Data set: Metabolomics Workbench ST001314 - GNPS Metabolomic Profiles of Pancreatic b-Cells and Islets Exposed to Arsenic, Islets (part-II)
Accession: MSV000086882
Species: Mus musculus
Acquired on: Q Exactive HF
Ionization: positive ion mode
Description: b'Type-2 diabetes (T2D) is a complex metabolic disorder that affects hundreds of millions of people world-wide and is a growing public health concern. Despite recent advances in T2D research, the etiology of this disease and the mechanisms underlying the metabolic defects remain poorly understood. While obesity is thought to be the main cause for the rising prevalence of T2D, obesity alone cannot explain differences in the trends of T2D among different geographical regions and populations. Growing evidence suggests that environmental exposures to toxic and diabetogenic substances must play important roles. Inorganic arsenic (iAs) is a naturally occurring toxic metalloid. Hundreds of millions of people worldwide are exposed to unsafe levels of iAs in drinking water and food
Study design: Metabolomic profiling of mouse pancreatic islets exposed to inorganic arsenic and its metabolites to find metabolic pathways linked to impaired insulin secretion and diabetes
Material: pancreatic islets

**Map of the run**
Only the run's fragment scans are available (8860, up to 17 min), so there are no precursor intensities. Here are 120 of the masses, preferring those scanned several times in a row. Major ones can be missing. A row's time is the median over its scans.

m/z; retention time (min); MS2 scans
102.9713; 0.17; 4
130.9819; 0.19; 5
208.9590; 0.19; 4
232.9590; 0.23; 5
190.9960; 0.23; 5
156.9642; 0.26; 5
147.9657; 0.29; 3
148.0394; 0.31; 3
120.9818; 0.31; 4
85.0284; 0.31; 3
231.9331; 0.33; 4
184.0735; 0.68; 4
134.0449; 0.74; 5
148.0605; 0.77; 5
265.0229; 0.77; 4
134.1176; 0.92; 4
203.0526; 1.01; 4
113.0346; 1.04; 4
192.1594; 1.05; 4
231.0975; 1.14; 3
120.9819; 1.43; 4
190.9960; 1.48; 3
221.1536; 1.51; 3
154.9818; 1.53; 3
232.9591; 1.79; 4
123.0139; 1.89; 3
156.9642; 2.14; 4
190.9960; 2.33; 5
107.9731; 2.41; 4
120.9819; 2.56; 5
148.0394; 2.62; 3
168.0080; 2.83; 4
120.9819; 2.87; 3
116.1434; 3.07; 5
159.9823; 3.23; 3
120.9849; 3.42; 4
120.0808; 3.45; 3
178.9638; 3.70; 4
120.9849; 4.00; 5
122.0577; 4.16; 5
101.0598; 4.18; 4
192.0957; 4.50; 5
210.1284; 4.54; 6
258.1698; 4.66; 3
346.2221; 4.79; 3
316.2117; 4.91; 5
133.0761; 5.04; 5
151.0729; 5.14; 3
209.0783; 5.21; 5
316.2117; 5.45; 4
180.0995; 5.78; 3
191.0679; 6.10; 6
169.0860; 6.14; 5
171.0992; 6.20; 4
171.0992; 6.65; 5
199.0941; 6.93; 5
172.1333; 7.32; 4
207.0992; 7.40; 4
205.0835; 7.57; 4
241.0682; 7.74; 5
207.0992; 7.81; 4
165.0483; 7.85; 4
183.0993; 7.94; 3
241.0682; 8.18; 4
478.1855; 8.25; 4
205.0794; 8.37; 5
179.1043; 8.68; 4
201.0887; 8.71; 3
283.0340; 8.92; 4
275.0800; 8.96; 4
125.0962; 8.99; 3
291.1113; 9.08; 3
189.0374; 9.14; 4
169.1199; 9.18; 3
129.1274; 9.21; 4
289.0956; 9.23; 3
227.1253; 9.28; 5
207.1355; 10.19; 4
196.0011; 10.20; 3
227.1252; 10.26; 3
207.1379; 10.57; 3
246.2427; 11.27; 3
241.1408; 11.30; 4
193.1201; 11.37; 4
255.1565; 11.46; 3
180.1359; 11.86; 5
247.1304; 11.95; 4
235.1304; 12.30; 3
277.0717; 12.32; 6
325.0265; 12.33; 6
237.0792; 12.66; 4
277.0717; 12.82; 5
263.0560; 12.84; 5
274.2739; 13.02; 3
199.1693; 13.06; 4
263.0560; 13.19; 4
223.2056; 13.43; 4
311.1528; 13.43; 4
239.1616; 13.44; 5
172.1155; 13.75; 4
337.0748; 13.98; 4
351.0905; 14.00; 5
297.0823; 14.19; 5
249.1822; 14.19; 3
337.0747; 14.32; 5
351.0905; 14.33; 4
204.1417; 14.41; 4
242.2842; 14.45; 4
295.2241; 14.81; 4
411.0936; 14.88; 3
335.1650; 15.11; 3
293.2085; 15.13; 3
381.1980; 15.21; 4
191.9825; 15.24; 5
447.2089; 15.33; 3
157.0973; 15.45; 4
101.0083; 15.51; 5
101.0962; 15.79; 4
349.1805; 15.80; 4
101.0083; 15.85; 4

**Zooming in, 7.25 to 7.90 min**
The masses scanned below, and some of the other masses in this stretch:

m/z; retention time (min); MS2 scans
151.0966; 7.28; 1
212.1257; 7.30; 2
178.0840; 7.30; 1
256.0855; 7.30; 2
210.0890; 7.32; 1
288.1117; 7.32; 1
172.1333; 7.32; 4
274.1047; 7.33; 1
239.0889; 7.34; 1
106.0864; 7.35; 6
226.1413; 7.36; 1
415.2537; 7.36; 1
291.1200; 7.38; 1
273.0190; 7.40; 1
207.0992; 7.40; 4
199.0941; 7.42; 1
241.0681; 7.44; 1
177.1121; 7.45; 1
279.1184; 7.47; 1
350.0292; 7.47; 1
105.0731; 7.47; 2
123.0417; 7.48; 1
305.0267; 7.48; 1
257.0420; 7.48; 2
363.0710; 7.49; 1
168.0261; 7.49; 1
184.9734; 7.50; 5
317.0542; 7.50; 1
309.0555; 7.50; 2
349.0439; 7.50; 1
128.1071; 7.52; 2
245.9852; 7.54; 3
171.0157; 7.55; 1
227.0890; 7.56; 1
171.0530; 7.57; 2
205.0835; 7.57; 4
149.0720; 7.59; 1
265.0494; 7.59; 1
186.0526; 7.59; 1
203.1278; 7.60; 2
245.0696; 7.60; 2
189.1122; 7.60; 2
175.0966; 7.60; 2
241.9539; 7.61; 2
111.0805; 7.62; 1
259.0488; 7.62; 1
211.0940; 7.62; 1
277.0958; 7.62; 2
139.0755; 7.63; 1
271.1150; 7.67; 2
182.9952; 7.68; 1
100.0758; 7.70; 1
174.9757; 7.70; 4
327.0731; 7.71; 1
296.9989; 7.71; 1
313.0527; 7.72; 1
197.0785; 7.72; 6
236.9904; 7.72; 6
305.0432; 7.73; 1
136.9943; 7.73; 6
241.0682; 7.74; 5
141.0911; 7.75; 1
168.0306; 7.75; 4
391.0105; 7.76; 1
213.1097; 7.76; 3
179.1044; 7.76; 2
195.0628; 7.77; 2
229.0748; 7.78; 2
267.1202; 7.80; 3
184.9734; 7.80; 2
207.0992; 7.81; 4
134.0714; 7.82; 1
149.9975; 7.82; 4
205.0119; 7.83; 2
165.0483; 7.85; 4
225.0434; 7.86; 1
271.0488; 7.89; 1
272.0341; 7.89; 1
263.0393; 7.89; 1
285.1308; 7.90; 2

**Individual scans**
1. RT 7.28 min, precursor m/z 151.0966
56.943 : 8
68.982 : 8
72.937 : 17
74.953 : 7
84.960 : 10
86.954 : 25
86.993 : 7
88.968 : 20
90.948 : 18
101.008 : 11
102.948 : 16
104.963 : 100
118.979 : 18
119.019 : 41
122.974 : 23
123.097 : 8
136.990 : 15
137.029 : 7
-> Tentative composition C6H15O4+. Much of the strong signal is not assigned to this ion.

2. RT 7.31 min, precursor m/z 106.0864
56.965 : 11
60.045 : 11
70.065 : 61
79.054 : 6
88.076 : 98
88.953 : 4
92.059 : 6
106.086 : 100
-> Diethanolamine, OCCNCCO; C4H11NO2, [M+H]+. No standard was run. Confidence 0.91. Likely class: Organonitrogen compounds.
Chance of each structure for C4H11NO2 [M+H]+: Diethanolamine, OCCNCCO, p=91% | other, p=9%
Annotated peaks: 106.086 C4H12NO2+ precursor | 88.076 C4H10NO+ (H2O lost) | 70.065 C4H8N+ (2 H2O lost) | 60.045 C2H6NO+ (C2H6O lost)

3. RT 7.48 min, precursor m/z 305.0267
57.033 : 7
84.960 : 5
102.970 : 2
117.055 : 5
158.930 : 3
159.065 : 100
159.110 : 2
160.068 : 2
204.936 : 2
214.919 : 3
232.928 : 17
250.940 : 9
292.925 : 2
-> Candidate ion formulas, none certain: C7H14O11P+ 0.32.

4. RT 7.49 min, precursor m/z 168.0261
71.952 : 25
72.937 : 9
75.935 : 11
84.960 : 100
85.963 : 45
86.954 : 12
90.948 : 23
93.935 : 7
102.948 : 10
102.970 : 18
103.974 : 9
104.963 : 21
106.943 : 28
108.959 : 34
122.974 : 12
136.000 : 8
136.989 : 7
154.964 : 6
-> Reads as inorganic or metal-containing ion. Confidence 0.80.

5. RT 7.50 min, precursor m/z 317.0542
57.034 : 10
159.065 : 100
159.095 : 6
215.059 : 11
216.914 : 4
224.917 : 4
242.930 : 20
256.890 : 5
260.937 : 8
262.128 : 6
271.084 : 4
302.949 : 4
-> Candidate ion formulas, none certain: C9H17O10S+ 0.10.

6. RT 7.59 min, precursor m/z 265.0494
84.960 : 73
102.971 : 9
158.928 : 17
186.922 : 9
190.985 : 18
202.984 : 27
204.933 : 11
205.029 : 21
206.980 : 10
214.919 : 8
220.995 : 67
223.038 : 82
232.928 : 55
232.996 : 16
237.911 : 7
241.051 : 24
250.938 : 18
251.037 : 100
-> Neutral losses: C2H2O to 223.038, C2H4O2 to 205.029.

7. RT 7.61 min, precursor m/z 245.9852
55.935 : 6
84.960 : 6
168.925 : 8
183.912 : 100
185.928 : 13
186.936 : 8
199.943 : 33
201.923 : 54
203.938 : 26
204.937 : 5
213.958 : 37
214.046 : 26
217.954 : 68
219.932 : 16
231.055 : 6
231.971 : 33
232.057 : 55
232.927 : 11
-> Reads as inorganic or metal-containing ion. Confidence 0.80.

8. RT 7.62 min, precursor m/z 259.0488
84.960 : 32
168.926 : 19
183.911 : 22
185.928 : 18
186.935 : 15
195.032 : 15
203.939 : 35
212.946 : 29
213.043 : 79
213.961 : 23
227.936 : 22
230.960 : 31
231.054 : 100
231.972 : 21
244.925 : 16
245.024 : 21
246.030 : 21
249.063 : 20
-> Reads as inorganic or metal-containing ion. Confidence 0.80.

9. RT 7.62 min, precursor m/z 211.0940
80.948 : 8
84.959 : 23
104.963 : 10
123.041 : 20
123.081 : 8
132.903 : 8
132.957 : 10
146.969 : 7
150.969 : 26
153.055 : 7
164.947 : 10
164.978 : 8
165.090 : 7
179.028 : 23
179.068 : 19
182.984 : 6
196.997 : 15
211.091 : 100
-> Neutral losses: CH4O to 179.068.

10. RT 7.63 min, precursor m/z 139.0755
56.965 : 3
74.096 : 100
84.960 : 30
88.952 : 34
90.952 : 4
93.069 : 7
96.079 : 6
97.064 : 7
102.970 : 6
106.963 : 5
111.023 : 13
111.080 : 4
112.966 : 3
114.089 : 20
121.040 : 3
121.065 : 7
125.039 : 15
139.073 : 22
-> The ion is C8H11O2+. May be an in-source fragment. Much of the strong signal is not assigned to this ion.

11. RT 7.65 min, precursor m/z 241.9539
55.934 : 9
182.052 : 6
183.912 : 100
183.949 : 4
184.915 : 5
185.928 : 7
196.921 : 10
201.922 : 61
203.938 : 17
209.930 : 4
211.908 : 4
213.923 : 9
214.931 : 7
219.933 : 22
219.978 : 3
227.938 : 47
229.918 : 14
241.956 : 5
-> Reads as inorganic or metal-containing ion. Confidence 0.80.

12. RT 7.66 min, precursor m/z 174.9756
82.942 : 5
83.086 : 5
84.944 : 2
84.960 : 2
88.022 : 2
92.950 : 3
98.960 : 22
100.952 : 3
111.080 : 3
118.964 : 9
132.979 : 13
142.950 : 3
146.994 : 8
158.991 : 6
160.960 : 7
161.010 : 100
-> Reads as inorganic or metal-containing ion. Confidence 0.80.

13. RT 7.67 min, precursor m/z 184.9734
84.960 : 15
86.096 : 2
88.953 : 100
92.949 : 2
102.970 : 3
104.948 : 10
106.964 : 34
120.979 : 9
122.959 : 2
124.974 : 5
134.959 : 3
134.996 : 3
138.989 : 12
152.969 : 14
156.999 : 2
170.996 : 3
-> Reads as inorganic or metal-containing ion. Confidence 0.80.

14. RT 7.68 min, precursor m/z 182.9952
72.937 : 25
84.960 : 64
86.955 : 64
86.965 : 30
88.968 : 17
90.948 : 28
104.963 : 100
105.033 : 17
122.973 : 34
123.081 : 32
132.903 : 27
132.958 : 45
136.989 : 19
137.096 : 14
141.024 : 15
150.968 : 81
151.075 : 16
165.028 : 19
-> Reads as inorganic or metal-containing ion. Confidence 0.80.

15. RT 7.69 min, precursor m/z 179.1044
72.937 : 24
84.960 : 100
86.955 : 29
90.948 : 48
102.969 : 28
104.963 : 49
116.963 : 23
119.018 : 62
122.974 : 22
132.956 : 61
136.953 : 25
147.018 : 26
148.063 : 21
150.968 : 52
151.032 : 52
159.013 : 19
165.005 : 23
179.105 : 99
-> Tentative composition C9H16NaO2+. May be an in-source fragment.

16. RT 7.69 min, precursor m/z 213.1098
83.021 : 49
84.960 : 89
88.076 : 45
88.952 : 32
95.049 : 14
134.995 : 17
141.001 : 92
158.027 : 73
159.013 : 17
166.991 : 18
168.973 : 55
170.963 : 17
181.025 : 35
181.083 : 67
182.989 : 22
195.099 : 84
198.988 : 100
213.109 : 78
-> Tentative composition C9H18NaO4+. This spectrum alone may not be enough to confirm it. Much of the strong signal is not assigned to this ion.

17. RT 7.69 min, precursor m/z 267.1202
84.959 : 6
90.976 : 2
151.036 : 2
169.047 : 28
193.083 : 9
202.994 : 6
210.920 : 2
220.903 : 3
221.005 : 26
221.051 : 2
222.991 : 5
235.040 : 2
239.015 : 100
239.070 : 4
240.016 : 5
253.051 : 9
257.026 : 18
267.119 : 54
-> Tentative composition C12H20NaO5+. Much of the strong signal is not assigned to this ion.

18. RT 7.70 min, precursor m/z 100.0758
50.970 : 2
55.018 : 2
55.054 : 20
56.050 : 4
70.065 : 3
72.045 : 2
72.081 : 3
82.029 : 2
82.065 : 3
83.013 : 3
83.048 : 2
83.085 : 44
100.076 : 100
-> The ion is C5H10NO+.

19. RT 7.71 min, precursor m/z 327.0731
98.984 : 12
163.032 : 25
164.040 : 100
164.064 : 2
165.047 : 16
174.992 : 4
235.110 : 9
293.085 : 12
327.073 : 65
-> Tentative composition C16H15N4S2+. Confidence 0.84.
Annotated peaks: 327.073 C16H15N4S2+ precursor | 293.085 C16H13N4S+ (H2S lost) | 164.040 C8H8N2S+• | 163.032 C8H7N2S+

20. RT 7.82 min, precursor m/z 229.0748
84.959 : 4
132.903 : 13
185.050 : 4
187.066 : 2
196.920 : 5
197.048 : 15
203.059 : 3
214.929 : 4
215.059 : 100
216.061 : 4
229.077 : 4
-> Reads as metal adduct ion. Confidence 0.57.

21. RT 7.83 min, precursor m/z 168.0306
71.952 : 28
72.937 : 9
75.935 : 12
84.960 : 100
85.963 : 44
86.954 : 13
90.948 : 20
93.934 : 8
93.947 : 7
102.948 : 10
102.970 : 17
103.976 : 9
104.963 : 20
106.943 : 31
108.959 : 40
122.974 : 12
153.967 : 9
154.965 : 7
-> Reads as inorganic or metal-containing ion. Confidence 0.80.

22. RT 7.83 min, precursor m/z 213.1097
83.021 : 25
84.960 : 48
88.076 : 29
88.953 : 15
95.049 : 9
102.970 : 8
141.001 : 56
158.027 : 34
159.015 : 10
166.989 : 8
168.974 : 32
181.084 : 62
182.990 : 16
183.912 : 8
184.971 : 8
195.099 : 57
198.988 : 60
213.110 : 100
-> Tentative composition C9H18NaO4+. This spectrum alone may not be enough to confirm it. Much of the strong signal is not assigned to this ion.

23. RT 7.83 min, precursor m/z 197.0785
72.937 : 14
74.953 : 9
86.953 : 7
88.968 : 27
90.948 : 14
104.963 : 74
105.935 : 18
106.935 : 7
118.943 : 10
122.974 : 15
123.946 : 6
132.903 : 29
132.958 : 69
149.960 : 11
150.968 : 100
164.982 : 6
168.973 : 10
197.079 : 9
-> Reads as inorganic or metal-containing ion. Confidence 0.80.

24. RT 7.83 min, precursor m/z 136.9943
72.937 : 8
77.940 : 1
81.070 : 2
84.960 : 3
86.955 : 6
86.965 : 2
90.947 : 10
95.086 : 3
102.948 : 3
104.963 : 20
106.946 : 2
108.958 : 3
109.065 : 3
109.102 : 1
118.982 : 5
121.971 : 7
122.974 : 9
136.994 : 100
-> Reads as inorganic or metal-containing ion. Confidence 0.80.

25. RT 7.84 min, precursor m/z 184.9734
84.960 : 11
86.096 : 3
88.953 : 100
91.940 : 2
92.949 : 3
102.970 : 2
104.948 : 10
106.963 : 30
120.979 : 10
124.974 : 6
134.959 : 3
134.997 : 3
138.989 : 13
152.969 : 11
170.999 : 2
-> Reads as inorganic or metal-containing ion. Confidence 0.80.

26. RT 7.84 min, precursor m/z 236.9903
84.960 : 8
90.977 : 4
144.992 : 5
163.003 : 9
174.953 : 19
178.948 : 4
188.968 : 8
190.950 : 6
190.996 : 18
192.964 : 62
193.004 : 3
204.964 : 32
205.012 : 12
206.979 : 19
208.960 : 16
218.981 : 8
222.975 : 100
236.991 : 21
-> Reads as inorganic or metal-containing ion. Confidence 0.80.

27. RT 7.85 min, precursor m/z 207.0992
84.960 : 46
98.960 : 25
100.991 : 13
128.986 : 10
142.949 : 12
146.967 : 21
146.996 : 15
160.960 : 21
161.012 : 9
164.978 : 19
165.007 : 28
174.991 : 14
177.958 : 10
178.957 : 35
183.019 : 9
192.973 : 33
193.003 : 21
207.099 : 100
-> Not annotated.

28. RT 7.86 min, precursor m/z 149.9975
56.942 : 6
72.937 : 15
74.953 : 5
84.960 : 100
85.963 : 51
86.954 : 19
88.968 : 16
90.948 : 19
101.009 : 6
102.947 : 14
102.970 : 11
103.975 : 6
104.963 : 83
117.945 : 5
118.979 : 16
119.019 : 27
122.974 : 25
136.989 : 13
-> Reads as inorganic or metal-containing ion. Confidence 0.80.

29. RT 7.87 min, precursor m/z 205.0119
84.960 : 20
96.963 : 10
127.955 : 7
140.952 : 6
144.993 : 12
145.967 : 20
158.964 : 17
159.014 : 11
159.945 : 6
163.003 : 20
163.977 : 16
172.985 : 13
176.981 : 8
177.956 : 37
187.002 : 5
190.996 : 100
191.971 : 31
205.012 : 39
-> Reads as inorganic or metal-containing ion. Confidence 0.80.

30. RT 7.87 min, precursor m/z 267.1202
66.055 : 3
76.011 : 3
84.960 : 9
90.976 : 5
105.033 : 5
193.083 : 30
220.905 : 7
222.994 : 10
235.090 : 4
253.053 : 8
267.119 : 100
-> Tentative composition C12H20NaO5+.

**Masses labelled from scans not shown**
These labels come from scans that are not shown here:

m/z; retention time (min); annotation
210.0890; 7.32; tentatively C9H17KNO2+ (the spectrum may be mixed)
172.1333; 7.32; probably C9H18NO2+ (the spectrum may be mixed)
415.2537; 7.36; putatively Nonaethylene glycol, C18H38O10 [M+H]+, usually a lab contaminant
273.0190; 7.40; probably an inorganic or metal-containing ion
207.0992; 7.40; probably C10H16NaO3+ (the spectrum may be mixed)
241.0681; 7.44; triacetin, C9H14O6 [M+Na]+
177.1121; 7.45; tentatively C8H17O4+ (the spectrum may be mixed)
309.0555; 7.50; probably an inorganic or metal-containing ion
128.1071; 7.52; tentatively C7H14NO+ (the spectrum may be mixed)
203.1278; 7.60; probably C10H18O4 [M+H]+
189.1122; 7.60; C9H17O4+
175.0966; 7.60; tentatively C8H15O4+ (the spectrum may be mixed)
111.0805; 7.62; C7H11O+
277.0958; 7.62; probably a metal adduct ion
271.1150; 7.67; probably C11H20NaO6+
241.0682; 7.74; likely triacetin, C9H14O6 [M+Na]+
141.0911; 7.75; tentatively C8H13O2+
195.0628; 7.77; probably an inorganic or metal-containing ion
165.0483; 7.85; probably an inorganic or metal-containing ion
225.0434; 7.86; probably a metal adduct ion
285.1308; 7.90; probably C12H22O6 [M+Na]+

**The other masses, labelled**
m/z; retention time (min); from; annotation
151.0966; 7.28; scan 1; tentatively C6H15O4+ (the spectrum may be mixed)
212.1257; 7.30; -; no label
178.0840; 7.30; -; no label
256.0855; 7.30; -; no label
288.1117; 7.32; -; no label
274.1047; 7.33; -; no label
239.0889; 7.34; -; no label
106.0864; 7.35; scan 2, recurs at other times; Diethanolamine, C4H11NO2 [M+H]+, usually a lab contaminant (perhaps background, or a peak's tail)
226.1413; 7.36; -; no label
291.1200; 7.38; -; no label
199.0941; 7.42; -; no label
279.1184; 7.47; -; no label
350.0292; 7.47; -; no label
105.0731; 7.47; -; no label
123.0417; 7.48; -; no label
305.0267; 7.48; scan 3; no label
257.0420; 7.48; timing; probably [M+K]+ of the molecule that gives 241.0681 (triacetin)
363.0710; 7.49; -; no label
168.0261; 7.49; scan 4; probably an inorganic or metal-containing ion
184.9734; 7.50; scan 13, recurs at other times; probably an inorganic or metal-containing ion (perhaps background, or a peak's tail)
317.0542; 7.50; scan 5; no label
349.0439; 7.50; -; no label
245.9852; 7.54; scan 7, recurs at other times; probably an inorganic or metal-containing ion (perhaps background, or a peak's tail)
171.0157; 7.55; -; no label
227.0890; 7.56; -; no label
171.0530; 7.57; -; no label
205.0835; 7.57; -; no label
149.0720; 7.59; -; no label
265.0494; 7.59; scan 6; no label
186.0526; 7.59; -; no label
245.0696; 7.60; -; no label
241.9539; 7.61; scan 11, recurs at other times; probably an inorganic or metal-containing ion (perhaps background, or a peak's tail)
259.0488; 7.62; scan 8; probably an inorganic or metal-containing ion
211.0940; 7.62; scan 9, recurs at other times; no label (perhaps background, or a peak's tail)
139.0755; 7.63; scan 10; probably C8H11O2+ (the spectrum may be mixed)
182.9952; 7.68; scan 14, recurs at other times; probably an inorganic or metal-containing ion (perhaps background, or a peak's tail)
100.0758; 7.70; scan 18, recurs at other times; probably C5H10NO+ (perhaps background, or a peak's tail)
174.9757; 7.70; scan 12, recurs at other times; probably an inorganic or metal-containing ion (perhaps background, or a peak's tail)
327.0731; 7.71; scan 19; tentatively C16H15N4S2+
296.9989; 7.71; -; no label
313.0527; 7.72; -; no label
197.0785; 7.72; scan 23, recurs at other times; probably an inorganic or metal-containing ion (perhaps background, or a peak's tail)
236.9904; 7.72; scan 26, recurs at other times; probably an inorganic or metal-containing ion (perhaps background, or a peak's tail)
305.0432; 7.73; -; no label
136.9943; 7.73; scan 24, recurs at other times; probably an inorganic or metal-containing ion (perhaps background, or a peak's tail)
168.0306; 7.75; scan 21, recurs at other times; probably an inorganic or metal-containing ion (perhaps background, or a peak's tail)
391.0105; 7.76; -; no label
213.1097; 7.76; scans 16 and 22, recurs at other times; tentatively C9H18NaO4+ (the spectrum may be mixed) (perhaps background, or a peak's tail)
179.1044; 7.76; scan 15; tentatively C9H16NaO2+
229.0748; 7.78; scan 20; probably a metal adduct ion
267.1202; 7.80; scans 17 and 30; tentatively C12H20NaO5+ (the spectrum may be mixed)
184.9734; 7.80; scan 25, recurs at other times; probably an inorganic or metal-containing ion (perhaps background, or a peak's tail)
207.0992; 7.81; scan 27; no label
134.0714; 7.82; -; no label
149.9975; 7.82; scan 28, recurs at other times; probably an inorganic or metal-containing ion (perhaps background, or a peak's tail)
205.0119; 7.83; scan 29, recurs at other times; probably an inorganic or metal-containing ion (perhaps background, or a peak's tail)
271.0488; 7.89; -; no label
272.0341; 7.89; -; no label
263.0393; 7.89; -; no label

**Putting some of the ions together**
- At 7.44 min, 2 masses probably come from one molecule, triacetin (C9H14O6): 241.0681 [M+Na]+ and 257.0420 [M+K]+.